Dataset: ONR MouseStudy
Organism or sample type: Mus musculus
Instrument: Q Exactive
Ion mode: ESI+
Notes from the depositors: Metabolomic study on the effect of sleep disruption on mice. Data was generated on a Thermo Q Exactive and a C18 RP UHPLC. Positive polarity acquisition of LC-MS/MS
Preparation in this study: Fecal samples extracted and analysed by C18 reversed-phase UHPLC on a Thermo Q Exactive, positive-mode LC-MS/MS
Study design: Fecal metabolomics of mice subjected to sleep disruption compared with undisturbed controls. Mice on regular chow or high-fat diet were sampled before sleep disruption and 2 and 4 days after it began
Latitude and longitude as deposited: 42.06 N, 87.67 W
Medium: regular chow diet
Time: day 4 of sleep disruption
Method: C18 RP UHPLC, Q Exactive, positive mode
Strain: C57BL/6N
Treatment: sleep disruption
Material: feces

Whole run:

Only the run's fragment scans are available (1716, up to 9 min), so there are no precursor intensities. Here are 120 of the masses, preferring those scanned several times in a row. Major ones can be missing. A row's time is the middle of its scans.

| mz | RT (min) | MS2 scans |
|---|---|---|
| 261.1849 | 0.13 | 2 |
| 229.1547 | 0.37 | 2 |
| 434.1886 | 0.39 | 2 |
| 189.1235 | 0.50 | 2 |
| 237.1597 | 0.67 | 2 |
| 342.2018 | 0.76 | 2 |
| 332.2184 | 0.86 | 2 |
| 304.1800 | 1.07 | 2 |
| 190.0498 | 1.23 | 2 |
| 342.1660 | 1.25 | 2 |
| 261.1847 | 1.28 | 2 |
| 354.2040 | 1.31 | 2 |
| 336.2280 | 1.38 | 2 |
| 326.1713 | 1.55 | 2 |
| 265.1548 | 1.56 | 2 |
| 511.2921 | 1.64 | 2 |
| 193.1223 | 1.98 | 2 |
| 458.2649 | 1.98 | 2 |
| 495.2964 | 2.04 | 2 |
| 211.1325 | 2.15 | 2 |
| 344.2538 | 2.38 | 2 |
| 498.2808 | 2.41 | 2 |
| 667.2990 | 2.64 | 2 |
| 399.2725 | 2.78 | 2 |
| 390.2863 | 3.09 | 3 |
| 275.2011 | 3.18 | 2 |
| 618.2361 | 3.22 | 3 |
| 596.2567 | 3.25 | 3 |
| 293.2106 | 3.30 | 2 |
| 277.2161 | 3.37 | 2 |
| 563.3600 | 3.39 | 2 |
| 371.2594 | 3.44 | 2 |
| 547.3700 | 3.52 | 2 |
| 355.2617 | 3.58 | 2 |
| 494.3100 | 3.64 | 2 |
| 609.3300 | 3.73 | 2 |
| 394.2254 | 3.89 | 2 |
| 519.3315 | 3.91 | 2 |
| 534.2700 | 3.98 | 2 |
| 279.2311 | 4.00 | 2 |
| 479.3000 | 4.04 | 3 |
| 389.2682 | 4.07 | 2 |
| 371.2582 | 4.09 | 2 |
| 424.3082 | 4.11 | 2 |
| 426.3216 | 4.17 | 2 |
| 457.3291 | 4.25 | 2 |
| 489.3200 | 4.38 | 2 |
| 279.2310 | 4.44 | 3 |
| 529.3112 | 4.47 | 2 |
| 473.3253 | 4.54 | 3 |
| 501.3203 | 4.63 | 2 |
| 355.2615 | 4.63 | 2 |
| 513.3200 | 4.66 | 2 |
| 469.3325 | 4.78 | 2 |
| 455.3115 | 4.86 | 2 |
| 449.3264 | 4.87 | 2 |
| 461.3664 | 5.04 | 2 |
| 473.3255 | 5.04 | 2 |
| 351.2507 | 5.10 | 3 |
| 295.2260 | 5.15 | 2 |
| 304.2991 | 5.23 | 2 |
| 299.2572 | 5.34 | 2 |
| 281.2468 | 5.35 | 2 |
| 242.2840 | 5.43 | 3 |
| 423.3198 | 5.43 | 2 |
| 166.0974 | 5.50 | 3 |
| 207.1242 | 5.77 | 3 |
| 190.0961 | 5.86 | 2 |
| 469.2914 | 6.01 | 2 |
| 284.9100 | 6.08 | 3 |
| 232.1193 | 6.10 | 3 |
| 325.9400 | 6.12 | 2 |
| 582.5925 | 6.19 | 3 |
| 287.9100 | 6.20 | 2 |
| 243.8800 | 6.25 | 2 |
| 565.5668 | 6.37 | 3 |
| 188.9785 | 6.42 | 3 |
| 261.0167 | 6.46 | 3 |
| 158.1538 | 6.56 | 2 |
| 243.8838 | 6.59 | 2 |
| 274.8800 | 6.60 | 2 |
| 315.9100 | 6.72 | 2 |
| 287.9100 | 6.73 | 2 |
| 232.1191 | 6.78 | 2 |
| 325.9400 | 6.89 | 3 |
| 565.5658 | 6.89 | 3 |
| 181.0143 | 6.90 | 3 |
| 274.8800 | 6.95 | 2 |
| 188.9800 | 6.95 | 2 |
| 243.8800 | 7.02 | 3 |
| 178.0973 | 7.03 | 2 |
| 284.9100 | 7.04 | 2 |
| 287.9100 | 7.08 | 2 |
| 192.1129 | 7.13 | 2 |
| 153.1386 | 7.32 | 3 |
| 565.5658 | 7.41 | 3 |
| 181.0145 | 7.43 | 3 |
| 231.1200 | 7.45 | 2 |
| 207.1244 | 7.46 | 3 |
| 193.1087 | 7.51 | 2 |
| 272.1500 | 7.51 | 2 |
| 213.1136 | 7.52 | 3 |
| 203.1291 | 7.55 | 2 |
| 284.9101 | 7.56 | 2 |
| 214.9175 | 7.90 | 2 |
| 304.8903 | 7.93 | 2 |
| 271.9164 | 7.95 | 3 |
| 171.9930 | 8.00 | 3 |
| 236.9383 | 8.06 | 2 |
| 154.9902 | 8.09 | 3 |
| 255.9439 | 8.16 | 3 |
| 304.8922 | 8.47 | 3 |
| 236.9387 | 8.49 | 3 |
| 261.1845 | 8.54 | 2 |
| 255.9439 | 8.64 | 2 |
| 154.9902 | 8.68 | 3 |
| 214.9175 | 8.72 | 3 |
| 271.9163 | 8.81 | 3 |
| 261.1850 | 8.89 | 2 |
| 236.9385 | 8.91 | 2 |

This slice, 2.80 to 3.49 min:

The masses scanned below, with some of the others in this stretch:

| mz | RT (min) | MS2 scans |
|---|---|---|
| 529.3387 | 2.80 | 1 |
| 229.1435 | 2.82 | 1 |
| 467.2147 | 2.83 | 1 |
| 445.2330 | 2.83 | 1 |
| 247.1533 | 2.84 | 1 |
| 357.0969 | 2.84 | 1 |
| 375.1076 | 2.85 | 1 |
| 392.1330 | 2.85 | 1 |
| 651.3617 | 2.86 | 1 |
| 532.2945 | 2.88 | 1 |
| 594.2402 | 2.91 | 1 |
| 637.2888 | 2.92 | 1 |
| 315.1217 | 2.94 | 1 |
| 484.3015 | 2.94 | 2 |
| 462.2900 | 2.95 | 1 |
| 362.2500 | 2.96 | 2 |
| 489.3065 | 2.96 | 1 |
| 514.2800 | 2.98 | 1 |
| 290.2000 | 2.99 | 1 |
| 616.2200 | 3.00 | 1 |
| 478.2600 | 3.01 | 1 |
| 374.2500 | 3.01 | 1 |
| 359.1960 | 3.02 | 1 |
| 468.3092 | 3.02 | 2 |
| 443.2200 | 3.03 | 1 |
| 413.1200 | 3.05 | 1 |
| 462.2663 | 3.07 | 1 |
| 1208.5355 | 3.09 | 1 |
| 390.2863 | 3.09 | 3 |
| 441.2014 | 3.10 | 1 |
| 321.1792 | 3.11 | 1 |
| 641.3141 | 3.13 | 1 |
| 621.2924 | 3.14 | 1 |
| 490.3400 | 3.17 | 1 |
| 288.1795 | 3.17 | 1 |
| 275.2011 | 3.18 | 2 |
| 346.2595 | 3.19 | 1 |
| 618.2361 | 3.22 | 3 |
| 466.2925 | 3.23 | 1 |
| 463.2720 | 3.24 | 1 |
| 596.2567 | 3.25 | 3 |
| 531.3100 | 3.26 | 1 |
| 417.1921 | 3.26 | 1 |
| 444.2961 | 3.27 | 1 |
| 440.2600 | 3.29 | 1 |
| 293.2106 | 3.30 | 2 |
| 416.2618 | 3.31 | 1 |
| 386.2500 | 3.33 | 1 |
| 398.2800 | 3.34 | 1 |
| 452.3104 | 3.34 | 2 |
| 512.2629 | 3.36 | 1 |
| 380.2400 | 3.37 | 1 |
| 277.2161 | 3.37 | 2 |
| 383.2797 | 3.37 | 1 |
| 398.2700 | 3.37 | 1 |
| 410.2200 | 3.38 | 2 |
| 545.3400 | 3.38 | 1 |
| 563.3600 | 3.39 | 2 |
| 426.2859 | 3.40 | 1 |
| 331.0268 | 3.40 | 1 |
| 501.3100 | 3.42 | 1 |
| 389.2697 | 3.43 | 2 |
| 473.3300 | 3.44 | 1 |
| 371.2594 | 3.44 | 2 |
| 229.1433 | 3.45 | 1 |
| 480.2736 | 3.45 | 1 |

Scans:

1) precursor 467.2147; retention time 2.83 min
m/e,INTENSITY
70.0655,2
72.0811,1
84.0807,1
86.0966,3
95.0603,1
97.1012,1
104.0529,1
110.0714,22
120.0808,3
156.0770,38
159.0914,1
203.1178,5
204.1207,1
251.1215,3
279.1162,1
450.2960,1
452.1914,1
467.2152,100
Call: The ion is C24H32N2NaO6+. This ion alone may not settle the call.

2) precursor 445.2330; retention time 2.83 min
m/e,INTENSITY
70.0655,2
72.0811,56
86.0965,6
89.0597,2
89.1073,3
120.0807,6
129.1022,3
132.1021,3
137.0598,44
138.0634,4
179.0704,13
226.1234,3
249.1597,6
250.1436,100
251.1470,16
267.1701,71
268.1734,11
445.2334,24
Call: [M+H]+ of C24H32N2O6; best candidate, uncertain: JBIR-94, COc1cc(CCC(=O)NCCCCNC(=O)CCc2ccc(O)c(OC)c2)ccc1O. Estimated probability 0.69. Likely class: Phenols.
Chance of each structure for C24H32N2O6 [M+H]+:
- JBIR-94, COc1cc(CCC(=O)NCCCCNC(=O)CCc2ccc(O)c(OC)c2)ccc1O 0.69
- none of these 0.31
Annotated peaks:
- 72.0811 = C4H10N+
- 86.0965 = C5H12N+
- 120.0807 = C8H10N+
- 137.0598 = C8H9O2+
- 179.0704 = C10H11O3+
- 249.1597 = C14H21N2O2+
- 250.1436 = C14H20NO3+
- 267.1701 = C14H23N2O3+
- 445.2334 = C24H33N2O6+ (precursor)

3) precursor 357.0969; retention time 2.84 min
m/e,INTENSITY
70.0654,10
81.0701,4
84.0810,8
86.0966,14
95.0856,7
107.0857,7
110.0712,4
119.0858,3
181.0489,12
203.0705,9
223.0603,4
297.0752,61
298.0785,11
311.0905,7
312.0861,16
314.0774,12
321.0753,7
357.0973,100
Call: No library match. Formula: undetermined. Precursor loses 2 H2O to 321.0753, CH2O2 to 311.0905, C2H4O2 to 297.0752. Low-mass fragments fit 119.0858 C9H11+, 107.0857 C8H11+, 95.0856 C7H11+, 86.0966 C5H12N+, 84.0810 C5H10N+, 81.0701 C6H9+, 70.0654 C4H8N+. Often a marker: 86.0966 (leucine or isoleucine immonium), 70.0654 (proline immonium); isomers are possible.

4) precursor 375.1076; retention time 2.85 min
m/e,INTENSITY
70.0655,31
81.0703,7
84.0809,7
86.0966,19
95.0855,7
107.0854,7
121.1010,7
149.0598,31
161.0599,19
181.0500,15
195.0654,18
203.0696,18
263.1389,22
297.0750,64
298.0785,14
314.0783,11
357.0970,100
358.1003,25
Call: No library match. Ranked ion formulas (unconfirmed): C20H15N4O4+, score 0.32. Precursor loses H2O to 357.0970. Low-mass fragments fit 121.1010 C9H13+, 107.0854 C8H11+, 95.0855 C7H11+, 86.0966 C5H12N+, 84.0809 C5H10N+, 81.0703 C6H9+, 70.0655 C4H8N+. Often a marker: 86.0966 (leucine or isoleucine immonium), 70.0655 (proline immonium); isomers are possible.

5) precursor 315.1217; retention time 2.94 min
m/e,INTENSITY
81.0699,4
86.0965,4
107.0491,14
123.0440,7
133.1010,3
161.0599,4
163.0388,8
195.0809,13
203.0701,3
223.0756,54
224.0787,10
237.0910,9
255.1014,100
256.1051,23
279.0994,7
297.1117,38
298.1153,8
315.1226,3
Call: Likely formula C18H18O5 ([M+H]+, ion C18H19O5+). Estimated probability 0.74.
Annotated peaks:
- 107.0491 = C7H7O+
- 123.0440 = C7H7O2+
- 163.0388 = C9H7O3+
- 195.0809 = C14H11O+
- 223.0756 = C15H11O2+ loss of C3H8O3
- 237.0910 = C16H13O2+ loss of C2H6O3
- 255.1014 = C16H15O3+ loss of C2H4O2
- 297.1117 = C18H17O4+ loss of H2O
- 315.1226 = C18H19O5+ (precursor)

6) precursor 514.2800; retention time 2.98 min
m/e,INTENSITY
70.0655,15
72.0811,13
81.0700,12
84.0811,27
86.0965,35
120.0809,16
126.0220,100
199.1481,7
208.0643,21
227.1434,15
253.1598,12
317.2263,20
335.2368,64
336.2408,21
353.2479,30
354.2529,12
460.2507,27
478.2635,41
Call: [M+H]+ of C26H43NO7S; best candidate, uncertain: 7-oxo-taurodeoxycholate, CC(CCC(=O)NCCS(=O)(=O)O)C1CCC2C3C(=O)CC4CC(O)CCC4(C)C3CC(O)C12C. Estimated probability 0.51. Likely class: Steroids and steroid derivatives.
Chance of each structure for C26H43NO7S [M+H]+:
- 7-oxo-taurodeoxycholate, CC(CCC(=O)NCCS(=O)(=O)O)C1CCC2C3C(=O)CC4CC(O)CCC4(C)C3CC(O)C12C 0.51
- none of these 0.49
Annotated peaks:
- 70.0655 = C4H8N+
- 72.0811 = C4H10N+
- 81.0700 = C6H9+
- 84.0811 = C5H10N+
- 86.0965 = C5H12N+
- 120.0809 = C8H10N+
- 126.0220 = C2H8NO3S+
- 199.1481 = C15H19+
- 208.0643 = C7H14NO4S+
- 227.1434 = C16H19O+
- 253.1598 = C18H21O+
- 317.2263 = C24H29+
- 335.2368 = C24H31O+
- 353.2479 = C24H33O2+
- 460.2507 = C26H38NO4S+ loss of 3 H2O
- 478.2635 = C26H40NO5S+ loss of 2 H2O

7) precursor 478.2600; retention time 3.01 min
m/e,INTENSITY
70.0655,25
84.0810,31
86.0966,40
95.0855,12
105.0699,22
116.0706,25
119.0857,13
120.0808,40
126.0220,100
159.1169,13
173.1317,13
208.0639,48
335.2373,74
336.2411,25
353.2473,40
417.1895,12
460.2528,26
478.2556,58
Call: Appears at about the same time as scan 6, and the two masses fit one molecule, C26H43NO7S, as [M+H]+ there and [M+H-2H2O]+ here. Going by this scan only: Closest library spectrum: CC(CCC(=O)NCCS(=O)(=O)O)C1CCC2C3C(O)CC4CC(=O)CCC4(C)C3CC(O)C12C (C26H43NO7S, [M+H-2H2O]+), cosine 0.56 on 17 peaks; too weak to name it. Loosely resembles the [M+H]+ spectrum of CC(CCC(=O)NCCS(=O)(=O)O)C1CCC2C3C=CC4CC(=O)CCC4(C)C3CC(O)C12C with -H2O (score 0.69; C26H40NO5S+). Ranked ion formulas (unconfirmed): C26H40NO5S+, score 0.51. Under C26H40NO5S+: fragment formulas: 460.2528 C26H38NO4S+, 353.2473 C24H33O2+, 335.2373 C24H31O+, 208.0639 C7H14NO4S+, 173.1317 C13H17+, 159.1169 C12H15+, 126.0220 C2H8NO3S+, 120.0808 C8H10N+, 119.0857 C9H11+, 116.0706 C5H10NO2+, 105.0699 C8H9+, 95.0855 C7H11+, 86.0966 C5H12N+, 84.0810 C5H10N+, 70.0655 C4H8N+.

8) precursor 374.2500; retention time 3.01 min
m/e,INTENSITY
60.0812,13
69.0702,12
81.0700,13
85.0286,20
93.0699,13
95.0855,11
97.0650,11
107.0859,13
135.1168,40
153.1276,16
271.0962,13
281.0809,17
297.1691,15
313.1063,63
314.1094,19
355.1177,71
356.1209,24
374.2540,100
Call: Likely formula C19H35NO6 ([M+H]+, ion C19H36NO6+).

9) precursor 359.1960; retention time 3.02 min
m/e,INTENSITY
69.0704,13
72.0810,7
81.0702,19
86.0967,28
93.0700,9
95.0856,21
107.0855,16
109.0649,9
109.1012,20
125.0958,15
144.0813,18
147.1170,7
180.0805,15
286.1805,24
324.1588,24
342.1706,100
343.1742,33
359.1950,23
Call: Likely formula C20H26N2O4 ([M+H]+, ion C20H27N2O4+). Estimated probability 0.76.
Chance of each structure for C20H26N2O4 [M+H]+:
- O=C(O)CCCCCCCC1NC(C(=O)O)Cc2c1[nH]c1ccccc21 (in silico) 0.17
- none of these 0.83
Annotated peaks:
- 69.0704 = C5H9+
- 72.0810 = C4H10N+
- 81.0702 = C6H9+
- 86.0967 = C5H12N+
- 93.0700 = C7H9+
- 95.0856 = C7H11+
- 107.0855 = C8H11+
- 109.0649 = C7H9O+
- 109.1012 = C8H13+
- 125.0958 = C8H13O+
- 144.0813 = C10H10N+
- 147.1170 = C11H15+
- 180.0805 = C13H10N+
- 286.1805 = C18H24NO2+ loss of C2H3NO2
- 324.1588 = C20H22NO3+ loss of H2O + NH3
- 342.1706 = C20H24NO4+ loss of NH3
- 359.1950 = C20H27N2O4+ (precursor)

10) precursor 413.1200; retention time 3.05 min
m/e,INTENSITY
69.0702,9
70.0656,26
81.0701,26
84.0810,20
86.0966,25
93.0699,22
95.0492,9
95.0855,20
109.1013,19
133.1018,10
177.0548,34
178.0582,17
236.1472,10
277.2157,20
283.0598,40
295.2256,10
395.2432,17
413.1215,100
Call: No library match. Ranked ion formulas (unconfirmed): C17H21N2O10+, score 0.13. Low-mass fragments fit 133.1018 C10H13+, 109.1013 C8H13+, 95.0855 C7H11+, 93.0699 C7H9+, 86.0966 C5H12N+, 84.0810 C5H10N+, 81.0701 C6H9+, 70.0656 C4H8N+, 69.0702 C5H9+. Often a marker: 86.0966 (leucine or isoleucine immonium), 84.0810 (lysine or pipecolate immonium), 70.0656 (proline immonium); isomers are possible.

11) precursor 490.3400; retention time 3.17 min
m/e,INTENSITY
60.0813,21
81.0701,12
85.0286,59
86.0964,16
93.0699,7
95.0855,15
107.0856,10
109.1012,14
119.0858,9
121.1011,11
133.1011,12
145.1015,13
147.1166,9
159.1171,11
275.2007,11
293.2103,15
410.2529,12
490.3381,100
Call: A weak lead: CAR 18:1;O4, C25H47NO8, [M+H]+. Estimated probability 0.84.
Annotated peaks:
- 60.0813 = C3H10N+
- 81.0701 = C6H9+
- 85.0286 = C4H5O2+
- 86.0964 = C5H12N+
- 93.0699 = C7H9+
- 95.0855 = C7H11+
- 107.0856 = C8H11+
- 109.1012 = C8H13+
- 119.0858 = C9H11+
- 121.1011 = C9H13+
- 133.1011 = C10H13+
- 145.1015 = C11H13+
- 147.1166 = C11H15+
- 159.1171 = C12H15+
- 410.2529 = C22H36NO6+
- 490.3381 = C25H48NO8+ (precursor)

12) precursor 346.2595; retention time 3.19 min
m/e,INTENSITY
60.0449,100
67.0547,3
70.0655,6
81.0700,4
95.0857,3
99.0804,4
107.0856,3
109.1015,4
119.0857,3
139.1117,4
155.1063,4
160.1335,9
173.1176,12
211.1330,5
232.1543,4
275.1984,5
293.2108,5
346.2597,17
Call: Ion formula probably C18H36NO5+. A better scan would help confirm this. Estimated probability 0.84.
Annotated peaks:
- 81.0700 = C6H9+
- 139.1117 = C9H15O+
- 155.1063 = C9H15O2+
- 160.1335 = C8H18NO2+
- 173.1176 = C9H17O3+
- 232.1543 = C11H22NO4+
- 293.2108 = C18H29O3+ loss of 2 H2O + NH3
- 346.2597 = C18H36NO5+ (precursor)

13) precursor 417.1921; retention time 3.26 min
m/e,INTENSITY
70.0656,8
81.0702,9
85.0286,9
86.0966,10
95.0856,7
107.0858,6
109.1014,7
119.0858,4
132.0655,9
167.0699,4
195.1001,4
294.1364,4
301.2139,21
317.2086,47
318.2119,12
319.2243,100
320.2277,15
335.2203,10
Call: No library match. Formula: undetermined. Low-mass fragments fit 132.0655 C5H10NO3+, 109.1014 C8H13+, 107.0858 C8H11+, 95.0856 C7H11+, 86.0966 C5H12N+, 85.0286 C4H5O2+, 81.0702 C6H9+, 70.0656 C4H8N+.

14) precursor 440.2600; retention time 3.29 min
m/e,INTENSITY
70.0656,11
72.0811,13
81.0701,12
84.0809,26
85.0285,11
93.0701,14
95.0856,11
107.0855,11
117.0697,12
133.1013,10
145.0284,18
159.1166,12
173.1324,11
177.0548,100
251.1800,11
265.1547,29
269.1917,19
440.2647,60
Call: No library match. Formula: undetermined. Low-mass fragments fit 173.1324 C13H17+, 159.1166 C12H15+, 133.1013 C10H13+, 117.0697 C9H9+, 107.0855 C8H11+, 95.0856 C7H11+, 93.0701 C7H9+, 85.0285 C4H5O2+, 84.0809 C5H10N+, 81.0701 C6H9+, 72.0811 C4H10N+, 70.0656 C4H8N+. Often a marker: 84.0809 (lysine or pipecolate immonium); isomers are possible.

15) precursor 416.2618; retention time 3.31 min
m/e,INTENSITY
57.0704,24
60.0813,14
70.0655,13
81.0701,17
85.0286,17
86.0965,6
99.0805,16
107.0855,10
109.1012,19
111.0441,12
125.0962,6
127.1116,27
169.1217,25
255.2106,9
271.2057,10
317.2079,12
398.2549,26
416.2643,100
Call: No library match. Ranked ion formulas (unconfirmed): C21H38NO7+, score 0.78. The first would be C21H37NO7 as [M+H]+. Under C21H38NO7+: peaks explained: 398.2549 C21H36NO6+, 271.2057 C19H27O+, 255.2106 C19H27+, 169.1217 C10H17O2+, 127.1116 C8H15O+, 125.0962 C8H13O+, 111.0441 C6H7O2+, 109.1012 C8H13+, 107.0855 C8H11+, 99.0805 C6H11O+, 86.0965 C5H12N+, 85.0286 C4H5O2+, 81.0701 C6H9+, 70.0655 C4H8N+, 60.0813 C3H10N+, 57.0704 C4H9+.

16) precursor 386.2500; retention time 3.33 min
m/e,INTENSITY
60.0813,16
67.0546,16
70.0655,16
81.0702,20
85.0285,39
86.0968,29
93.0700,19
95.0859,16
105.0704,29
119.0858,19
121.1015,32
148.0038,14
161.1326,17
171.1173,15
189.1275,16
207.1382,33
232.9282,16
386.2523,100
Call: A weak lead: CAR 13:2;O2, C20H35NO6, [M+H]+. Estimated probability 0.51.
Annotated peaks:
- 60.0813 = C3H10N+
- 67.0546 = C5H7+
- 70.0655 = C4H8N+
- 81.0702 = C6H9+
- 85.0285 = C4H5O2+
- 86.0968 = C5H12N+
- 93.0700 = C7H9+
- 95.0859 = C7H11+
- 105.0704 = C8H9+
- 119.0858 = C9H11+
- 121.1015 = C9H13+
- 161.1326 = C12H17+
- 171.1173 = C13H15+
- 189.1275 = C13H17O+
- 207.1382 = C13H19O2+
- 386.2523 = C20H36NO6+ (precursor)

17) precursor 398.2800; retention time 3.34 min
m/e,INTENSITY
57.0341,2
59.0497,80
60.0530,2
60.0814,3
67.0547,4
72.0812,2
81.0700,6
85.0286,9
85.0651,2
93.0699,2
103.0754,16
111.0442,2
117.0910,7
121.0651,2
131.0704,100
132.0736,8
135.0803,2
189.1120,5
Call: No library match. Formula: undetermined. Low-mass fragments fit 85.0286 C4H5O2+, 81.0700 C6H9+, 59.0497 C3H7O+.

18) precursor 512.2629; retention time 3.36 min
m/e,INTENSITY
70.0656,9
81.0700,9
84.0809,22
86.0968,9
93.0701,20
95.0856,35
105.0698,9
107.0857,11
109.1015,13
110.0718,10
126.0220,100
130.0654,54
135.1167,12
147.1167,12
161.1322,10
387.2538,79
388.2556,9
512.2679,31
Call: Likely formula C26H41NO7S ([M+H]+, ion C26H42NO7S+). Estimated probability 0.87.
Annotated peaks:
- 70.0656 = C4H8N+
- 81.0700 = C6H9+
- 84.0809 = C5H10N+
- 86.0968 = C5H12N+
- 93.0701 = C7H9+
- 95.0856 = C7H11+
- 105.0698 = C8H9+
- 107.0857 = C8H11+
- 109.1015 = C8H13+
- 126.0220 = C2H8NO3S+
- 130.0654 = C9H8N+
- 135.1167 = C10H15+
- 147.1167 = C11H15+
- 161.1322 = C12H17+
- 512.2679 = C26H42NO7S+ (precursor)

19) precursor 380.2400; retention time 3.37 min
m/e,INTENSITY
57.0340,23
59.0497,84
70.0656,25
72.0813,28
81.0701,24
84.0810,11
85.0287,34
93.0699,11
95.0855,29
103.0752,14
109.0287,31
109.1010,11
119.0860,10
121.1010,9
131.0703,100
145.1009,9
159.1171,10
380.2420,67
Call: Ion formula probably C21H34NO5+. Estimated probability 0.72.
Annotated peaks:
- 57.0340 = C3H5O+
- 59.0497 = C3H7O+
- 70.0656 = C4H8N+
- 72.0813 = C4H10N+
- 81.0701 = C6H9+
- 84.0810 = C5H10N+
- 85.0287 = C4H5O2+
- 93.0699 = C7H9+
- 95.0855 = C7H11+
- 103.0752 = C5H11O2+
- 109.0287 = C6H5O2+
- 109.1010 = C8H13+
- 119.0860 = C9H11+
- 121.1010 = C9H13+
- 131.0703 = C6H11O3+
- 145.1009 = C11H13+
- 159.1171 = C12H15+
- 380.2420 = C21H34NO5+ (precursor)

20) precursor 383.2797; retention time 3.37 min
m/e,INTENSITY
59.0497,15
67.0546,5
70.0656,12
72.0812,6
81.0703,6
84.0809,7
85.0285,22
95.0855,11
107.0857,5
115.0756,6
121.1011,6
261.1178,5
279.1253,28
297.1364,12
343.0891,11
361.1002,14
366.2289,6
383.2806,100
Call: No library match. Formula: undetermined. Low-mass fragments fit 121.1011 C9H13+, 107.0857 C8H11+, 95.0855 C7H11+, 85.0285 C4H5O2+, 84.0809 C5H10N+, 81.0703 C6H9+, 72.0812 C4H10N+, 70.0656 C4H8N+, 67.0546 C5H7+, 59.0497 C3H7O+. Often a marker: 84.0809 (lysine or pipecolate immonium), 70.0656 (proline immonium); isomers are possible.

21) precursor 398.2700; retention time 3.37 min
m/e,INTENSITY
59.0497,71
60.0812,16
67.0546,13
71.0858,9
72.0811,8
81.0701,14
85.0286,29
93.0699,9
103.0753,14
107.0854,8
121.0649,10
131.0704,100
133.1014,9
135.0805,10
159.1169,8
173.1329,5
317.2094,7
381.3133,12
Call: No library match. Ranked ion formulas (unconfirmed): C25H36NO3+, score 0.59. The first would be C25H35NO3 as [M+H]+. Under C25H36NO3+: fragment formulas: 317.2094 C20H29O3+, 173.1329 C13H17+, 159.1169 C12H15+, 135.0805 C9H11O+, 133.1014 C10H13+, 131.0704 C6H11O3+, 121.0649 C8H9O+, 107.0854 C8H11+, 103.0753 C5H11O2+, 93.0699 C7H9+, 85.0286 C4H5O2+, 81.0701 C6H9+, 72.0811 C4H10N+, 71.0858 C5H11+, 67.0546 C5H7+, 60.0812 C3H10N+, 59.0497 C3H7O+.

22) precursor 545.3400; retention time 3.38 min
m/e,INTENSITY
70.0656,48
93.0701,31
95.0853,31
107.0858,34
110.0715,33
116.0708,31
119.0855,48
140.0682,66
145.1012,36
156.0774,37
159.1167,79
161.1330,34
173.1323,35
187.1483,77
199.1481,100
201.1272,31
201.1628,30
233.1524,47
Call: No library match. Formula: undetermined. Low-mass fragments fit 173.1323 C13H17+, 161.1330 C12H17+, 159.1167 C12H15+, 145.1012 C11H13+, 119.0855 C9H11+, 116.0708 C5H10NO2+, 107.0858 C8H11+, 95.0853 C7H11+, 93.0701 C7H9+, 70.0656 C4H8N+. Often a marker: 70.0656 (proline immonium); isomers are possible.

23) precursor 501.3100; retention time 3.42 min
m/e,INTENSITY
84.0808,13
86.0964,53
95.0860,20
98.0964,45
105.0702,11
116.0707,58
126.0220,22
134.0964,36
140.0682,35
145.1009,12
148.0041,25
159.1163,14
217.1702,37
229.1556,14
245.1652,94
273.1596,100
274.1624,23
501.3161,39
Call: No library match. Formula: undetermined. Low-mass fragments fit 159.1163 C12H15+, 145.1009 C11H13+, 134.0964 C9H12N+, 116.0707 C5H10NO2+, 105.0702 C8H9+, 98.0964 C6H12N+, 95.0860 C7H11+, 86.0964 C5H12N+, 84.0808 C5H10N+. Often a marker: 86.0964 (leucine or isoleucine immonium); isomers are possible.

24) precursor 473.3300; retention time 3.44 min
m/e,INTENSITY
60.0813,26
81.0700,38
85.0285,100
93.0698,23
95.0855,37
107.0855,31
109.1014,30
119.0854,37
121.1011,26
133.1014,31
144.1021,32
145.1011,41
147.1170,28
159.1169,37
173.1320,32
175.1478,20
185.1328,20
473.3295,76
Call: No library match. Formula: undetermined. Low-mass fragments fit 159.1169 C12H15+, 147.1170 C11H15+, 145.1011 C11H13+, 133.1014 C10H13+, 121.1011 C9H13+, 119.0854 C9H11+, 109.1014 C8H13+, 107.0855 C8H11+, 95.0855 C7H11+, 93.0698 C7H9+, 85.0285 C4H5O2+, 81.0700 C6H9+, 60.0813 C3H10N+. Often a marker: 85.0285 (the acylcarnitine marker); isomers are possible.

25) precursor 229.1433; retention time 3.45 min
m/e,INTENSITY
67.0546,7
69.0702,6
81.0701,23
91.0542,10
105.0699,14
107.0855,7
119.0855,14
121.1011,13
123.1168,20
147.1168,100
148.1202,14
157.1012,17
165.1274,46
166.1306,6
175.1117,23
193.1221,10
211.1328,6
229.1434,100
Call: Probably FA 12:2;O2, C12H20O4, as [M+H]+. Estimated probability 0.77.
Annotated peaks:
- 67.0546 = C5H7+
- 69.0702 = C5H9+
- 81.0701 = C6H9+
- 91.0542 = C7H7+
- 105.0699 = C8H9+
- 107.0855 = C8H11+
- 119.0855 = C9H11+
- 121.1011 = C9H13+
- 123.1168 = C9H15+
- 147.1168 = C11H15+
- 157.1012 = C12H13+
- 165.1274 = C11H17O+ loss of CH2O2 + H2O
- 175.1117 = C12H15O+ loss of 3 H2O
- 193.1221 = C12H17O2+ loss of 2 H2O
- 211.1328 = C12H19O3+ loss of H2O
- 229.1434 = C12H21O4+ (precursor)

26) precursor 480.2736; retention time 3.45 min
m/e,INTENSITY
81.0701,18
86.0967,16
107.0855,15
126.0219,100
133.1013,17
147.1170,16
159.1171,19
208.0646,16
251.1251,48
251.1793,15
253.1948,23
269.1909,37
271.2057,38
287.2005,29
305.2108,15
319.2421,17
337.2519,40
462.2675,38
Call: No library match. Formula: undetermined. Low-mass fragments fit 159.1171 C12H15+, 147.1170 C11H15+, 133.1013 C10H13+, 107.0855 C8H11+, 86.0967 C5H12N+, 81.0701 C6H9+. Often a marker: 86.0967 (leucine or isoleucine immonium); isomers are possible.

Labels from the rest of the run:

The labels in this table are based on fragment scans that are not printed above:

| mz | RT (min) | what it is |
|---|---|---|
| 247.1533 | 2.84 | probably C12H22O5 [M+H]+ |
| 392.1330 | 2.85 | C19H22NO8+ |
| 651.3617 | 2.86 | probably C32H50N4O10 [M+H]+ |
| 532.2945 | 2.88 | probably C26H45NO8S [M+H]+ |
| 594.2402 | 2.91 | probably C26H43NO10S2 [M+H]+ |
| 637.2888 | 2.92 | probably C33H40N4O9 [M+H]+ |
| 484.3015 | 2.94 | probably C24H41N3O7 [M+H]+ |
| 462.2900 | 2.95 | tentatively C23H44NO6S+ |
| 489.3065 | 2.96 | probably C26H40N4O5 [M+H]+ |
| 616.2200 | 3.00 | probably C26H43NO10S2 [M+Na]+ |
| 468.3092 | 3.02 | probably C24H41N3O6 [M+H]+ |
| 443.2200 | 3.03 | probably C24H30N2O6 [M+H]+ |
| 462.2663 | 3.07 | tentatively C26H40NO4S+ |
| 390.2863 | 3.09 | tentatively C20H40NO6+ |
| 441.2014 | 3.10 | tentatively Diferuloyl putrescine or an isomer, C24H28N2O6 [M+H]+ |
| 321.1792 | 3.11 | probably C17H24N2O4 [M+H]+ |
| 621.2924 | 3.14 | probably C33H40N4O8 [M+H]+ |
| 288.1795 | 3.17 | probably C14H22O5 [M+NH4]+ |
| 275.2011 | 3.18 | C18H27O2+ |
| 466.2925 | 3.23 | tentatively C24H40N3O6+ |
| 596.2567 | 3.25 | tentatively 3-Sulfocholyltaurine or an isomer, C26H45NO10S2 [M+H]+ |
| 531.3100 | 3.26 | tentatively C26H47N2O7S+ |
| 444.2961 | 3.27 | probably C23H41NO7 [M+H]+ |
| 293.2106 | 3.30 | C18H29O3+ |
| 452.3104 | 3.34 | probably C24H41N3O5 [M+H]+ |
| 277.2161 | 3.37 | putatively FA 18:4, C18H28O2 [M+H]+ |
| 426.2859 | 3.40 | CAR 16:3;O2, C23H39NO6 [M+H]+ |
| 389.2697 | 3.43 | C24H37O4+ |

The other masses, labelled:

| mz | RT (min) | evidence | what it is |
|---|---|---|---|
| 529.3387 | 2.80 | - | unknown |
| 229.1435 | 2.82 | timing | probably [M+H-H2O]+ of the molecule that gives 247.1533 (C12H22O5) |
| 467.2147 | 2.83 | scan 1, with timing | probably [M+Na]+ of the molecule that gives 445.2330 (tentatively JBIR-94) |
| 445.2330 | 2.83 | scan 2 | tentatively JBIR-94, C24H32N2O6 [M+H]+ |
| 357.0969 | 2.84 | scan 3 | unknown |
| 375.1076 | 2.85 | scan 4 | unknown |
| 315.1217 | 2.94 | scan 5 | probably C18H18O5 [M+H]+ |
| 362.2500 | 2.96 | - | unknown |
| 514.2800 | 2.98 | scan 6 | tentatively 7-oxo-taurodeoxycholate, C26H43NO7S [M+H]+ |
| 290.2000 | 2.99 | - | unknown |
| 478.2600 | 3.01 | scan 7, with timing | probably [M+H-2H2O]+ of the molecule that gives 514.2800 (tentatively 7-oxo-taurodeoxycholate) |
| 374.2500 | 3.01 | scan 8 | probably C19H35NO6 [M+H]+ |
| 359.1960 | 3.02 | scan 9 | probably C20H26N2O4 [M+H]+ |
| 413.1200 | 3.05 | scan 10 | unknown |
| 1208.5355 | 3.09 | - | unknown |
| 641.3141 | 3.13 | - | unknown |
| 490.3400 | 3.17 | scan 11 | tentatively CAR 18:1;O4, C25H47NO8 [M+H]+ |
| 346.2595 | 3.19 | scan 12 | tentatively C18H36NO5+ |
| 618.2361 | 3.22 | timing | probably [M+Na]+ of the molecule that gives 596.2567 (tentatively 3-Sulfocholyltaurine or an isomer) |
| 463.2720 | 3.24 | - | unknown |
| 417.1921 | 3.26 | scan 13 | unknown |
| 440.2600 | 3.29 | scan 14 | unknown |
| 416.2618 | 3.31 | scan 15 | unknown |
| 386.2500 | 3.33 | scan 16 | tentatively CAR 13:2;O2, C20H35NO6 [M+H]+ |
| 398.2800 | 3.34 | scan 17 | unknown |
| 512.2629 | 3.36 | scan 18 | probably C26H41NO7S [M+H]+ |
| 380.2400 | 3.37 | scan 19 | tentatively C21H34NO5+ |
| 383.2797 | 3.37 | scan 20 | unknown |
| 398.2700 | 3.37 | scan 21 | unknown |
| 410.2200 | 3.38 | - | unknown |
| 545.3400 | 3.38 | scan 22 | unknown |
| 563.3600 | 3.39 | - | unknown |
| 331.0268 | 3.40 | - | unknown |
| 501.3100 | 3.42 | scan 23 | unknown |
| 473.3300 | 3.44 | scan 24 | unknown |
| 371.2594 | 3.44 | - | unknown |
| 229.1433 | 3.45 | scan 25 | likely FA 12:2;O2, C12H20O4 [M+H]+ |
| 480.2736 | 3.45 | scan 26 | unknown |

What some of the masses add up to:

- At 2.83 min, 2 masses probably come from one molecule, tentatively JBIR-94 (C24H32N2O6): 445.2330 [M+H]+ and 467.2147 [M+Na]+.
- At 2.84 min, 2 masses probably come from one molecule, C12H22O5: 247.1533 [M+H]+ and 229.1435 [M+H-H2O]+.
- At 2.98 min, 2 masses probably come from one molecule, tentatively 7-oxo-taurodeoxycholate (C26H43NO7S): 514.2800 [M+H]+ and 478.2600 [M+H-2H2O]+.
- At 3.25 min, 2 masses probably come from one molecule, tentatively 3-Sulfocholyltaurine or an isomer (C26H45NO10S2): 596.2567 [M+H]+ and 618.2361 [M+Na]+.